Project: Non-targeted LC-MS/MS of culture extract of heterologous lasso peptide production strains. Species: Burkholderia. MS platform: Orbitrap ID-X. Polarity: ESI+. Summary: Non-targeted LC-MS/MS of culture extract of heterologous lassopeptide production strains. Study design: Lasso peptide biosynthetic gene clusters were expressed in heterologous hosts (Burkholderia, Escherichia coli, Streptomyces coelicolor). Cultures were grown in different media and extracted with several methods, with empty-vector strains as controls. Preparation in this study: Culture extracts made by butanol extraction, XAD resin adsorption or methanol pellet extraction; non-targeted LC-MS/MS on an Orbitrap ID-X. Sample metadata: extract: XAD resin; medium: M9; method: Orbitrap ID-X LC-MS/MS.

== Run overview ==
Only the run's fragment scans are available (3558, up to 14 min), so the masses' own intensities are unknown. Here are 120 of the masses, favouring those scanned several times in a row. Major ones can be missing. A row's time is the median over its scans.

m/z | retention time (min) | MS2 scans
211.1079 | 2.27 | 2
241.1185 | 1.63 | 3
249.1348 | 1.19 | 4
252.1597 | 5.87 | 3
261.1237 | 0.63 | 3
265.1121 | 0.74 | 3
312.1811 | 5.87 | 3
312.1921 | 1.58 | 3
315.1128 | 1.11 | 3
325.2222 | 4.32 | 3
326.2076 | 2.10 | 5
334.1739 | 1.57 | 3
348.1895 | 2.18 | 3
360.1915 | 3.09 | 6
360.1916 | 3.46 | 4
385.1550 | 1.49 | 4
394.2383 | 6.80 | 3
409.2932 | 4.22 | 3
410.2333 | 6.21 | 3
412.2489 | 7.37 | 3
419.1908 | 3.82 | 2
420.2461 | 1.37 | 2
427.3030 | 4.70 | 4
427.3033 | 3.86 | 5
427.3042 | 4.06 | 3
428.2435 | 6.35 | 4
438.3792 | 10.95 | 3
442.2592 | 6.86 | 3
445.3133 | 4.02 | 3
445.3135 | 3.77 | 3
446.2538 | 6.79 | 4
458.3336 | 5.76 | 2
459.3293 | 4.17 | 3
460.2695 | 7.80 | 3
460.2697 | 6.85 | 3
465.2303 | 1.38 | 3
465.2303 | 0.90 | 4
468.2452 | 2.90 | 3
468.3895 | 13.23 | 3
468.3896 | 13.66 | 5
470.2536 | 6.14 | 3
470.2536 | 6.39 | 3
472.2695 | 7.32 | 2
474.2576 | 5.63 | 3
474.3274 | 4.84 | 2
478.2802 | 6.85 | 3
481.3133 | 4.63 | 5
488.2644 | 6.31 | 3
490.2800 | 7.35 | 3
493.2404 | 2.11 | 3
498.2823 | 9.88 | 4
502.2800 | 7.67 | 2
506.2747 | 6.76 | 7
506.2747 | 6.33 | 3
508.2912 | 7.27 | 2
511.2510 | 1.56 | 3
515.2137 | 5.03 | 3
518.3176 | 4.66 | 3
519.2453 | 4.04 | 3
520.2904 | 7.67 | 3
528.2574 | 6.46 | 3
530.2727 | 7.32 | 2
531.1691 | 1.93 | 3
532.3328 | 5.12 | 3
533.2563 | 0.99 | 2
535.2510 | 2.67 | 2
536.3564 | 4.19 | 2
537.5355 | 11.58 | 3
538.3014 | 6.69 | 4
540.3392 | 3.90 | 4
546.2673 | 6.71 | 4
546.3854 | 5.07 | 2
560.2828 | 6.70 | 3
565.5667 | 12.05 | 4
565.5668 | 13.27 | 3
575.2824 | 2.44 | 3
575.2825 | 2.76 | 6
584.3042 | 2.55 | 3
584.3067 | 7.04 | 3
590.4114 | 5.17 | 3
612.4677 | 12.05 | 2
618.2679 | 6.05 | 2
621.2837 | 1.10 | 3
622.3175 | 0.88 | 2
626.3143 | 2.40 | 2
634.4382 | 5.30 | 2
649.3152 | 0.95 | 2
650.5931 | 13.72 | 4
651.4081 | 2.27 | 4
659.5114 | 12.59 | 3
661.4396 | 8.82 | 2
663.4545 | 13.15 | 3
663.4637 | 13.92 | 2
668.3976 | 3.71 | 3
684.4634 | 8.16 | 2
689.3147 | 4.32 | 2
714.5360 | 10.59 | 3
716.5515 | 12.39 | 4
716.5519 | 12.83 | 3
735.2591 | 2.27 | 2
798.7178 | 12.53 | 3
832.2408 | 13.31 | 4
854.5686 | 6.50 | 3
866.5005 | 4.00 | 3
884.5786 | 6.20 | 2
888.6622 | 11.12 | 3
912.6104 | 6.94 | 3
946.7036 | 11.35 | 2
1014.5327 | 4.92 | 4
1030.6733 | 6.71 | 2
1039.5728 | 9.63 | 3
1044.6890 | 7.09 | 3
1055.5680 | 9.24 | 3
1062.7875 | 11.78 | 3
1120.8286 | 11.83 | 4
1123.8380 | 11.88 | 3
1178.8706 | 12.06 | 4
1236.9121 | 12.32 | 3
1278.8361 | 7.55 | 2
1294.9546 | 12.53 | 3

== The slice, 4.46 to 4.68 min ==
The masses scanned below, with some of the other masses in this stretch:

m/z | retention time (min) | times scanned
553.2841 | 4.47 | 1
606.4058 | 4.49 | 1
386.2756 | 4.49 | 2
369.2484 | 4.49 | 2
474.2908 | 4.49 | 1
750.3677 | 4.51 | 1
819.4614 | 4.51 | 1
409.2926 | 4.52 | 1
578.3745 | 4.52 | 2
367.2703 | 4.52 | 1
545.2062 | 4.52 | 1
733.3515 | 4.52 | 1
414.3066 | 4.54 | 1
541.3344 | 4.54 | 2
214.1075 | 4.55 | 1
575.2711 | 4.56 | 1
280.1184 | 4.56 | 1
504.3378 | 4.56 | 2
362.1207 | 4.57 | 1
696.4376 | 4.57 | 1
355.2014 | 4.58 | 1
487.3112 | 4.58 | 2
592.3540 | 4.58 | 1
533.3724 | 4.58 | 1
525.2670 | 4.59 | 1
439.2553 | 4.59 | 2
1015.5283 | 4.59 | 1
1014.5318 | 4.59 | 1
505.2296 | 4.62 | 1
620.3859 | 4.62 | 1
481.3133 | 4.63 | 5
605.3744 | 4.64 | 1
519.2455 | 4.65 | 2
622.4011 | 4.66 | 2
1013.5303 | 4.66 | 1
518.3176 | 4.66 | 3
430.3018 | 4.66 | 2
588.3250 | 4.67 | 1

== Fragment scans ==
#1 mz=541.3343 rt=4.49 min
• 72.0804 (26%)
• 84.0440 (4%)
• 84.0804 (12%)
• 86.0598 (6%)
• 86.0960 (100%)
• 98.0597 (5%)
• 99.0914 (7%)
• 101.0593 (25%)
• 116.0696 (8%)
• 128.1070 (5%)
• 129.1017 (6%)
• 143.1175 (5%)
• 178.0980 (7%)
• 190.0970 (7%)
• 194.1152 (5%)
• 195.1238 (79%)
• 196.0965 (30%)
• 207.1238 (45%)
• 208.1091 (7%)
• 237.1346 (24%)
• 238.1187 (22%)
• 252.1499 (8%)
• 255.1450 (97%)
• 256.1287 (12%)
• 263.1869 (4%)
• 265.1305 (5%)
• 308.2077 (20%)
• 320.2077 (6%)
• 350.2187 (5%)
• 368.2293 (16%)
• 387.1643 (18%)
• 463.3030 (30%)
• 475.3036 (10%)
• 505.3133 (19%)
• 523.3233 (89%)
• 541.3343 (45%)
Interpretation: Likely formula C25H44N6O7 ([M+H]+, ion C25H45N6O7+). A better scan would help confirm this.
Fragment ions: 72.0804 C4H10N+; 84.0440 C4H6NO+; 84.0804 C5H10N+; 86.0598 C4H8NO+; 86.0960 C5H12N+; 98.0597 C5H8NO+; 99.0914 C5H11N2+; 101.0593 C5H9O2+; 116.0696 C5H10NO2+; 128.1070 C7H14NO+; 129.1017 C6H13N2O+; 143.1175 C7H15N2O+; 178.0980 C9H12N3O+; 190.0970 C10H12N3O+; 195.1238 C9H15N4O+; 196.0965 C10H14NO3+; 207.1238 C10H15N4O+; 237.1346 C11H17N4O2+; 238.1187 C11H16N3O3+; 252.1499 C16H18N3+; 255.1450 C11H19N4O3+; 256.1287 C11H18N3O4+; 263.1869 C14H23N4O+; 308.2077 C15H26N5O2+; 320.2077 C16H26N5O2+; 350.2187 C17H28N5O3+ (C8H17NO4 lost); 368.2293 C17H30N5O4+ (C8H15NO3 lost); 463.3030 C23H39N6O4+ (C2H6O3 lost); 475.3036 C24H39N6O4+; 505.3133 C25H41N6O5+ (2 H2O lost); 523.3233 C25H43N6O6+ (H2O lost); 541.3343 precursor

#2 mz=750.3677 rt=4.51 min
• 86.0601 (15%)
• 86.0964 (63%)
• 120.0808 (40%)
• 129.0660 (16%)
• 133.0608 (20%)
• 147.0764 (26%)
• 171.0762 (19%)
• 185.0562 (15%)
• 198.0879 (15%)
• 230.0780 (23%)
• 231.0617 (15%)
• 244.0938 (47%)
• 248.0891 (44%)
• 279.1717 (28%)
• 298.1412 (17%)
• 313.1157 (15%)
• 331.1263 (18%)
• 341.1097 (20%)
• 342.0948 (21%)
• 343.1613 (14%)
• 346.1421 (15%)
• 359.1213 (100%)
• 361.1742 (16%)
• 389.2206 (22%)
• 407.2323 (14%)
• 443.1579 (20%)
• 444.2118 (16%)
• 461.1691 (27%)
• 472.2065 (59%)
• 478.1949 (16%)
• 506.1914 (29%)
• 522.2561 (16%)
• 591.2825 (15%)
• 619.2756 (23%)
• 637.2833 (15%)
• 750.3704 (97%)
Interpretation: Small ions: 171.0762 C7H11N2O3+, 147.0764 C5H11N2O3+, 129.0660 C5H9N2O2+, 120.0808 C8H10N+, 86.0964 C5H12N+, 86.0601 C4H8NO+. Commonly read as 120.0808 (phenylalanine immonium), 86.0964 (leucine or isoleucine immonium), though other structures fit. No formula scored well. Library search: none.

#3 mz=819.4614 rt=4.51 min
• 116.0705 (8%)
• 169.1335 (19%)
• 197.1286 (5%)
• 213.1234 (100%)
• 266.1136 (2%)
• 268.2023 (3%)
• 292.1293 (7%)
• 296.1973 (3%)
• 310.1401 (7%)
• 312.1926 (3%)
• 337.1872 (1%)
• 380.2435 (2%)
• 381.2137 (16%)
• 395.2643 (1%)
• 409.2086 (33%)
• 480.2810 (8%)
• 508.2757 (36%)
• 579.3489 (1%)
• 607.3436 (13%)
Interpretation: Tentative composition C39H63N8O11+.
Fragment ions: 116.0705 C5H10NO2+; 169.1335 C9H17N2O+; 197.1286 C10H17N2O2+; 213.1234 C10H17N2O3+; 607.3436 C29H47N6O8+

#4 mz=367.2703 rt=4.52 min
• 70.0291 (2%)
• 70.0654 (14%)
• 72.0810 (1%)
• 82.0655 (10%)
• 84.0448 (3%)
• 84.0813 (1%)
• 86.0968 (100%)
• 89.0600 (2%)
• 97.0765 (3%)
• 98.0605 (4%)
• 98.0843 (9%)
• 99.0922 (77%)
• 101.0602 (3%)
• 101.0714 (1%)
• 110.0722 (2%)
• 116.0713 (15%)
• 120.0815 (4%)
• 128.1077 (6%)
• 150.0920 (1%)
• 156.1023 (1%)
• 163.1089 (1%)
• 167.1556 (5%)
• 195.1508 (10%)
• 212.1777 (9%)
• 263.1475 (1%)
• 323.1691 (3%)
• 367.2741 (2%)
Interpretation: Small ions: 86.0968 C5H12N+, 82.0655 C5H8N+, 70.0654 C4H8N+. No formula scored well. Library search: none.

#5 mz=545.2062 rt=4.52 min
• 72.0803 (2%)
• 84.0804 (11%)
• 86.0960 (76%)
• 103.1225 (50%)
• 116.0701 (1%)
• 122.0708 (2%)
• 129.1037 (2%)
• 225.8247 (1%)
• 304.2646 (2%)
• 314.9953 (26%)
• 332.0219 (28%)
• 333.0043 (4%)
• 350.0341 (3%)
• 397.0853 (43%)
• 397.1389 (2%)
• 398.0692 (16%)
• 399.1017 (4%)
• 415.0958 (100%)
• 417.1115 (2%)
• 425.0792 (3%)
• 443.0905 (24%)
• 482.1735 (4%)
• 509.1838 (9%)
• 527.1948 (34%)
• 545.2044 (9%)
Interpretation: Neutral losses: H2O to 527.1948. Formula candidates: C27H26FN8O4+ 0.82; C20H34N4NaO12+ 0.13. If right, neutral C27H25FN8O4, [M+H]+. If C27H26FN8O4+: fragment formulas: 527.1948 C27H24FN8O3+, 509.1838 C27H22FN8O2+, 482.1735 C26H21FN7O2+, 443.0905 C22H12FN6O4+, 103.1225 C5H15N2+, 86.0960 C5H12N+, 84.0804 C5H10N+. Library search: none.

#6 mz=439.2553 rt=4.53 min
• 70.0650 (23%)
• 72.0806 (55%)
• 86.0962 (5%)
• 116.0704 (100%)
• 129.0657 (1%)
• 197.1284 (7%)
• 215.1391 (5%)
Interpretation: Likely formula C21H34N4O6 ([M+H]+, ion C21H35N4O6+).
Fragment ions: 70.0650 C4H8N+; 72.0806 C4H10N+; 86.0962 C5H12N+; 116.0704 C5H10NO2+; 197.1284 C10H17N2O2+; 215.1391 C10H19N2O3+

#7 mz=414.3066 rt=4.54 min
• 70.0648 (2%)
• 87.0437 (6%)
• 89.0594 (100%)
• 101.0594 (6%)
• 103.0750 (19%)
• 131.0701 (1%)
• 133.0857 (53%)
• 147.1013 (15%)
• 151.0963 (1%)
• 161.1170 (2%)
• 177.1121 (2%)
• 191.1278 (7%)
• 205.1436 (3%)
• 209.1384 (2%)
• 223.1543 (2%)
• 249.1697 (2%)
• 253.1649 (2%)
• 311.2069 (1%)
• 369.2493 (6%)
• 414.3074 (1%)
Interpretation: Small ions: 147.1013 C7H15O3+, 103.0750 C5H11O2+, 101.0594 C5H9O2+, 89.0594 C4H9O2+, 87.0437 C4H7O2+. Commonly read as 89.0594 (polyethylene glycol unit), though other structures fit. No formula scored well. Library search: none.

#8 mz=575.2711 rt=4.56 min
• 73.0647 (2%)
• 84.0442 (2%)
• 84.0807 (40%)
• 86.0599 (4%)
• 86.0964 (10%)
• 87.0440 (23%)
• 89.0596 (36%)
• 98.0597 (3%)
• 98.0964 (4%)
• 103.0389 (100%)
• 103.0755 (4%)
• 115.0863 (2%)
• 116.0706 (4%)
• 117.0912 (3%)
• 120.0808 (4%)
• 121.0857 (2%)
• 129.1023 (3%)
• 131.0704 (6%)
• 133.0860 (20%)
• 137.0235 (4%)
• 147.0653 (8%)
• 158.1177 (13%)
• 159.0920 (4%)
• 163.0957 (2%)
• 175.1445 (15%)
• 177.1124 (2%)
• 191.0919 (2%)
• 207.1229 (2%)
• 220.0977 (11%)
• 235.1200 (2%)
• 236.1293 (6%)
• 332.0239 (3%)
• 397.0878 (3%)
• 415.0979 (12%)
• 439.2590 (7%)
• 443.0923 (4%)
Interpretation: Small ions: 158.1177 C8H16NO2+, 147.0653 C6H11O4+, 131.0704 C6H11O3+, 103.0389 C4H7O3+, 89.0596 C4H9O2+, 87.0440 C4H7O2+, 86.0964 C5H12N+, 84.0807 C5H10N+. Commonly read as 89.0596 (polyethylene glycol unit), 84.0807 (lysine or pipecolate immonium), though other structures fit. No formula scored well. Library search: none.

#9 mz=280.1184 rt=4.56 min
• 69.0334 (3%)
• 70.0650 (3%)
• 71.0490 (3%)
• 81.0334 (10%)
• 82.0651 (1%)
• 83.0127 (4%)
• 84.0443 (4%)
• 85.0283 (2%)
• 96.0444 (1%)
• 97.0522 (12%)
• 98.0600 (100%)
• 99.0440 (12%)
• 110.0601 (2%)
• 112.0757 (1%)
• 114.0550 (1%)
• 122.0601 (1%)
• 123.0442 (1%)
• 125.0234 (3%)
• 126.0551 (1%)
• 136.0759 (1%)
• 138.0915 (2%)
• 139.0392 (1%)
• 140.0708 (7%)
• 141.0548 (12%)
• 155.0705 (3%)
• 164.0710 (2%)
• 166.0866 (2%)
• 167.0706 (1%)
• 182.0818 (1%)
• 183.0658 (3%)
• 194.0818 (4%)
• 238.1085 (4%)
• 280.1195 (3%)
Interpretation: Tentative composition C14H18NO5+.
Fragment ions: 81.0334 C5H5O+ (C9H13NO4 lost); 83.0127 C4H3O2+ (C10H15NO3 lost); 84.0443 C4H6NO+ (C10H12O4 lost); 98.0600 C5H8NO+ (C9H10O4 lost); 99.0440 C5H7O2+ (C9H11NO3 lost); 140.0708 C7H10NO2+ (C7H8O3 lost); 141.0548 C7H9O3+ (C7H9NO2 lost); 280.1195 precursor

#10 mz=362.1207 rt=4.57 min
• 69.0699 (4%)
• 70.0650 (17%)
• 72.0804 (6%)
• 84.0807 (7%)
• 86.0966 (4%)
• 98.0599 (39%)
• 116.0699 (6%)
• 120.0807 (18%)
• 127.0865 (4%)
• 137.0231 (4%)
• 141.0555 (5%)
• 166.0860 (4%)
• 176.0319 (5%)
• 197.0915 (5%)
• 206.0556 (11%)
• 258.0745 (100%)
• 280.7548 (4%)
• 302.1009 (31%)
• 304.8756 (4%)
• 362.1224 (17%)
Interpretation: Small ions: 120.0807 C8H10N+, 98.0599 C5H8NO+, 84.0807 C5H10N+, 72.0804 C4H10N+, 70.0650 C4H8N+. Commonly read as 120.0807 (phenylalanine immonium), 70.0650 (proline immonium), though other structures fit. Formula candidates: C14H24N3O4S2+ 0.35. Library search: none.

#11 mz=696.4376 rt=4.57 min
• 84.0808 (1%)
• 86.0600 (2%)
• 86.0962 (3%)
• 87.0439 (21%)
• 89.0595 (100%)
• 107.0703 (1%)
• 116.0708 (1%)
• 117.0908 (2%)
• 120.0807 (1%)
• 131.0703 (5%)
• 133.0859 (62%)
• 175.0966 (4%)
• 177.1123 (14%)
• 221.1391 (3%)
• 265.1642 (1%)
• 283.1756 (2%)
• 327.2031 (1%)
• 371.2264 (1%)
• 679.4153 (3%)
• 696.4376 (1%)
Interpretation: [M+NH4]+ of C30H62O16, probably HO-PEG15-OH, OCCOCCOCCOCCOCCOCCOCCOCCOCCOCCOCCOCCOCCOCCOCCO.
Fragment ions: 87.0439 C4H7O2+; 89.0595 C4H9O2+ from *CCOCCO; 131.0703 C6H11O3+; 177.1123 C8H17O4+ from *CCOCCOCCOCCO; 696.4376 precursor
Candidates for C30H62O16 [M+NH4]+, with the chance of each: HO-PEG15-OH, OCCOCCOCCOCCOCCOCCOCCOCCOCCOCCOCCOCCOCCOCCOCCO (0.89); none of these (0.11)

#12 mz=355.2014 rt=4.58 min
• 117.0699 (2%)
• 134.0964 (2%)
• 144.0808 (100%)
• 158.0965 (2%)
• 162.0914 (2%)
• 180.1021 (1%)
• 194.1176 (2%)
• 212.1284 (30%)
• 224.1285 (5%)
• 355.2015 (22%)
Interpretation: Level 2: Yohimbine | C21H26N2O3 | [M+H]+ | c1cccc2[nH]c3c(c12)CCN1CC2CCC(O)C(C(=O)OC)C2CC31 Regioisomers cannot be ruled out by MS2.
Fragment ions: 117.0699 C9H9+; 134.0964 C9H12N+; 144.0808 C10H10N+; 158.0965 C11H12N+ (C10H15NO3 lost); 162.0914 C10H12NO+ (C11H15NO2 lost); 180.1021 C10H14NO2+ (C11H13NO lost); 194.1176 C11H16NO2+ (C10H11NO lost); 212.1284 C11H18NO3+ (C10H9N lost); 224.1285 C12H18NO3+ (C9H9N lost); 355.2015 precursor

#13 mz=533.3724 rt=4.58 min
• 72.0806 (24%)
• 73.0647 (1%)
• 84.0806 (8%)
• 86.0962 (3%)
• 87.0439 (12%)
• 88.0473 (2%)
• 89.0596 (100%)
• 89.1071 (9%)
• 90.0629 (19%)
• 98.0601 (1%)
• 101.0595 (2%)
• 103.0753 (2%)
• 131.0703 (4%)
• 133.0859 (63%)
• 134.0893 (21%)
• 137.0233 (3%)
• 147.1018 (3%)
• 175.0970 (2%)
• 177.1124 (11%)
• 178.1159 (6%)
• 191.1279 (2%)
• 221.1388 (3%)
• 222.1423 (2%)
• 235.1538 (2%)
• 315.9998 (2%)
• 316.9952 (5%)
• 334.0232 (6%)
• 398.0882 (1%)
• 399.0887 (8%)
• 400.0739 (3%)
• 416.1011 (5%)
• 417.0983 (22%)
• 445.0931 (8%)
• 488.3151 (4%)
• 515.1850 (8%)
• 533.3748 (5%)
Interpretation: Small ions: 89.1071 C4H13N2+, 89.0596 C4H9O2+, 87.0439 C4H7O2+, 84.0806 C5H10N+, 72.0806 C4H10N+. Commonly read as 89.0596 (polyethylene glycol unit), though other structures fit. Formula candidates: C27H54N2O6P+ 0.13. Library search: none.

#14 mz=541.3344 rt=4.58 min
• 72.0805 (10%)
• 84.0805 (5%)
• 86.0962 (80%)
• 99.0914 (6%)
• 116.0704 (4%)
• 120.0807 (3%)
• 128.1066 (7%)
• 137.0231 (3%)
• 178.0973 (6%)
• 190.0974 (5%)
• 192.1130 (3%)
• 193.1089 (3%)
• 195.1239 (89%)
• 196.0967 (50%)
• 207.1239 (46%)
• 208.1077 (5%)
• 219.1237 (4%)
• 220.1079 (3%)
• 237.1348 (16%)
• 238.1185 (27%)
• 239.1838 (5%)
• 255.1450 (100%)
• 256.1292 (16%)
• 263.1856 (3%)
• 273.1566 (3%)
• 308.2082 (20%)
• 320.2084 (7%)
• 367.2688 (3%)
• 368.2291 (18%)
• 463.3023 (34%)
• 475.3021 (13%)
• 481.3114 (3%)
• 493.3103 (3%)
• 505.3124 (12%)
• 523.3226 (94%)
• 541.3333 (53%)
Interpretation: Neutral losses: H2O to 523.3226, 2 H2O to 505.3124. Small ions: 128.1066 C7H14NO+, 99.0914 C5H11N2+, 86.0962 C5H12N+, 84.0805 C5H10N+, 72.0805 C4H10N+. Commonly read as 86.0962 (leucine or isoleucine immonium), though other structures fit. Formula candidates: C25H45N6O7+ 0.10. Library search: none.

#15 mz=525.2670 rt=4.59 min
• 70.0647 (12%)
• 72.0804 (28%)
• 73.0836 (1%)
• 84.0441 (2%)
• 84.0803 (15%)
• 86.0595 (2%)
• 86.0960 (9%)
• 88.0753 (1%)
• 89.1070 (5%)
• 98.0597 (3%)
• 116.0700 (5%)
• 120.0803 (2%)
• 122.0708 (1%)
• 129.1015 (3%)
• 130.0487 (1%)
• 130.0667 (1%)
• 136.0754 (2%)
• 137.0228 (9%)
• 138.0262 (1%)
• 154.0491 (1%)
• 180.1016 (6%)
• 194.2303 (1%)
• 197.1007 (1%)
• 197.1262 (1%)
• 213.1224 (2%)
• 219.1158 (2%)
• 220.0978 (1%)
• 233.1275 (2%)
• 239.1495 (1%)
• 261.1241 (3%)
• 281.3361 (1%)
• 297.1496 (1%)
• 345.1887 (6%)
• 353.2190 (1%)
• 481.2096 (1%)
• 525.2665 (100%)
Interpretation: Small ions: 137.0228 C7H5O3+, 136.0754 C8H10NO+, 120.0803 C8H10N+, 98.0597 C5H8NO+, 89.1070 C4H13N2+, 86.0960 C5H12N+, 86.0595 C4H8NO+, 84.0803 C5H10N+, 84.0441 C4H6NO+, 72.0804 C4H10N+, 70.0647 C4H8N+. Commonly read as 86.0960 (leucine or isoleucine immonium), 84.0803 (lysine or pipecolate immonium), 70.0647 (proline immonium), though other structures fit. Formula candidates: C23H37N6O8+ 0.10. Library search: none.

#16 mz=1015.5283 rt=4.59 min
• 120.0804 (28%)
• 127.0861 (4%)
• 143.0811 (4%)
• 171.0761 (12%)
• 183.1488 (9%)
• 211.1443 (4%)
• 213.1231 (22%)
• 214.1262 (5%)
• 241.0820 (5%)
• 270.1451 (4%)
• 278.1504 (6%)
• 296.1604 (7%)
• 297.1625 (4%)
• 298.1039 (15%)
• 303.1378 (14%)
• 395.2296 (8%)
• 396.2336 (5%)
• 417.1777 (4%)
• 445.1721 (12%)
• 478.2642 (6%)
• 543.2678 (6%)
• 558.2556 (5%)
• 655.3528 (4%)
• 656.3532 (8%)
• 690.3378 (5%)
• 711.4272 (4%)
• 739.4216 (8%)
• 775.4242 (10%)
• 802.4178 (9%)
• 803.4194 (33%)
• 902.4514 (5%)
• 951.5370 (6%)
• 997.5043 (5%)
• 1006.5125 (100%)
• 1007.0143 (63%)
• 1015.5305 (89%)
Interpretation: Tentative composition C52H67N14O8+. Another ion of the same compound would help confirm this.

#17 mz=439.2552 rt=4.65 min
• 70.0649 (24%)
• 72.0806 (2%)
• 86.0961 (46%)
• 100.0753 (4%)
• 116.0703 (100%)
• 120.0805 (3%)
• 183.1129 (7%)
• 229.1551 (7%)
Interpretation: Likely formula C21H34N4O6 ([M+H]+, ion C21H35N4O6+).
Fragment ions: 70.0649 C4H8N+; 86.0961 C5H12N+; 116.0703 C5H10NO2+; 183.1129 C9H15N2O2+; 229.1551 C11H21N2O3+
Candidates for C21H34N4O6 [M+H]+, with the chance of each: CC(C)CC(NC(=O)C(NC(=O)C1CCC(=O)N1)C(C)C)C(=O)N1CCCC1C(=O)O (in silico) (0.06); CCC(C)C(NC(=O)C(NC(=O)C1CCC(=O)N1)C(C)C)C(=O)N1CCCC1C(=O)O (in silico) (0.05); none of these (0.89)

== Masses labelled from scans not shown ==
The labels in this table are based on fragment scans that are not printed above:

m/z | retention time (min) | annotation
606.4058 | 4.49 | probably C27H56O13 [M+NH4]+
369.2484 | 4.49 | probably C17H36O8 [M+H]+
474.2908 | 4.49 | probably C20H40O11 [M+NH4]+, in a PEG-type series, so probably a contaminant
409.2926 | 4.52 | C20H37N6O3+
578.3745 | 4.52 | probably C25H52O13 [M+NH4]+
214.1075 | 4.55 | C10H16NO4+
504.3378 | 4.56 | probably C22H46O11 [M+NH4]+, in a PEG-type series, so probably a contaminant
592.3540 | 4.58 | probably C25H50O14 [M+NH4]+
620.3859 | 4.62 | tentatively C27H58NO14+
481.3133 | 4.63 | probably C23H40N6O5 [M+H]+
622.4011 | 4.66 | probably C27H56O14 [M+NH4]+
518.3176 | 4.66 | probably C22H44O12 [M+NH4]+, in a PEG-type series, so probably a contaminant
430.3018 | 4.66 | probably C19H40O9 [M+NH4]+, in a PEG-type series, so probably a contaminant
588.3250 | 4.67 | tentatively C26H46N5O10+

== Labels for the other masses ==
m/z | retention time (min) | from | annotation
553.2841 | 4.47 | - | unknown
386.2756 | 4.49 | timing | probably [M+NH4]+ of the molecule that gives 369.2484 (C17H36O8)
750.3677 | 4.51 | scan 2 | unknown
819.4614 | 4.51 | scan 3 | tentatively C39H63N8O11+
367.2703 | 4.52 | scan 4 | unknown
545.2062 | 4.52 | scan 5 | unknown
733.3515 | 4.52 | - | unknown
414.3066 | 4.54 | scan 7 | unknown
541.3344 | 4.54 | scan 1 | probably C25H44N6O7 [M+H]+
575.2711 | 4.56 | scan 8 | unknown
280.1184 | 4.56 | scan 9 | tentatively C14H18NO5+
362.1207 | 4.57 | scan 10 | unknown
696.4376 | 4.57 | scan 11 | likely HO-PEG15-OH, C30H62O16 [M+NH4]+, usually a lab contaminant
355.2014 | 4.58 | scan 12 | putatively Yohimbine, C21H26N2O3 [M+H]+
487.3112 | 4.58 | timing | probably [M+H]+ of the molecule that gives 504.3378 (C22H46O11), in a PEG-type series, so probably a contaminant
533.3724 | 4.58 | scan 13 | unknown
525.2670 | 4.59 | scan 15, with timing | probably [M+K]+ of the molecule that gives 504.3378 (C22H46O11), in a PEG-type series, so probably a contaminant
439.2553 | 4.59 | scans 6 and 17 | probably C21H34N4O6 [M+H]+
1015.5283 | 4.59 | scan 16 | tentatively C52H67N14O8+
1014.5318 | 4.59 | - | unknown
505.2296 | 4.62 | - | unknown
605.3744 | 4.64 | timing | probably [M+H]+ of the molecule that gives 622.4011 (C27H56O14)
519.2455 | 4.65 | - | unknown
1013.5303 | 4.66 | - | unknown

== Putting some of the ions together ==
- At 4.49 min, 2 masses probably come from one molecule, C17H36O8: 369.2484 [M+H]+ and 386.2756 [M+NH4]+.
- At 4.56 min, 3 masses probably come from one molecule, C22H46O11, in a PEG-type series, so probably a contaminant: 504.3378 [M+NH4]+, 487.3112 [M+H]+ and 525.2670 [M+K]+.
- At 4.66 min, 2 masses probably come from one molecule, C27H56O14: 622.4011 [M+NH4]+ and 605.3744 [M+H]+.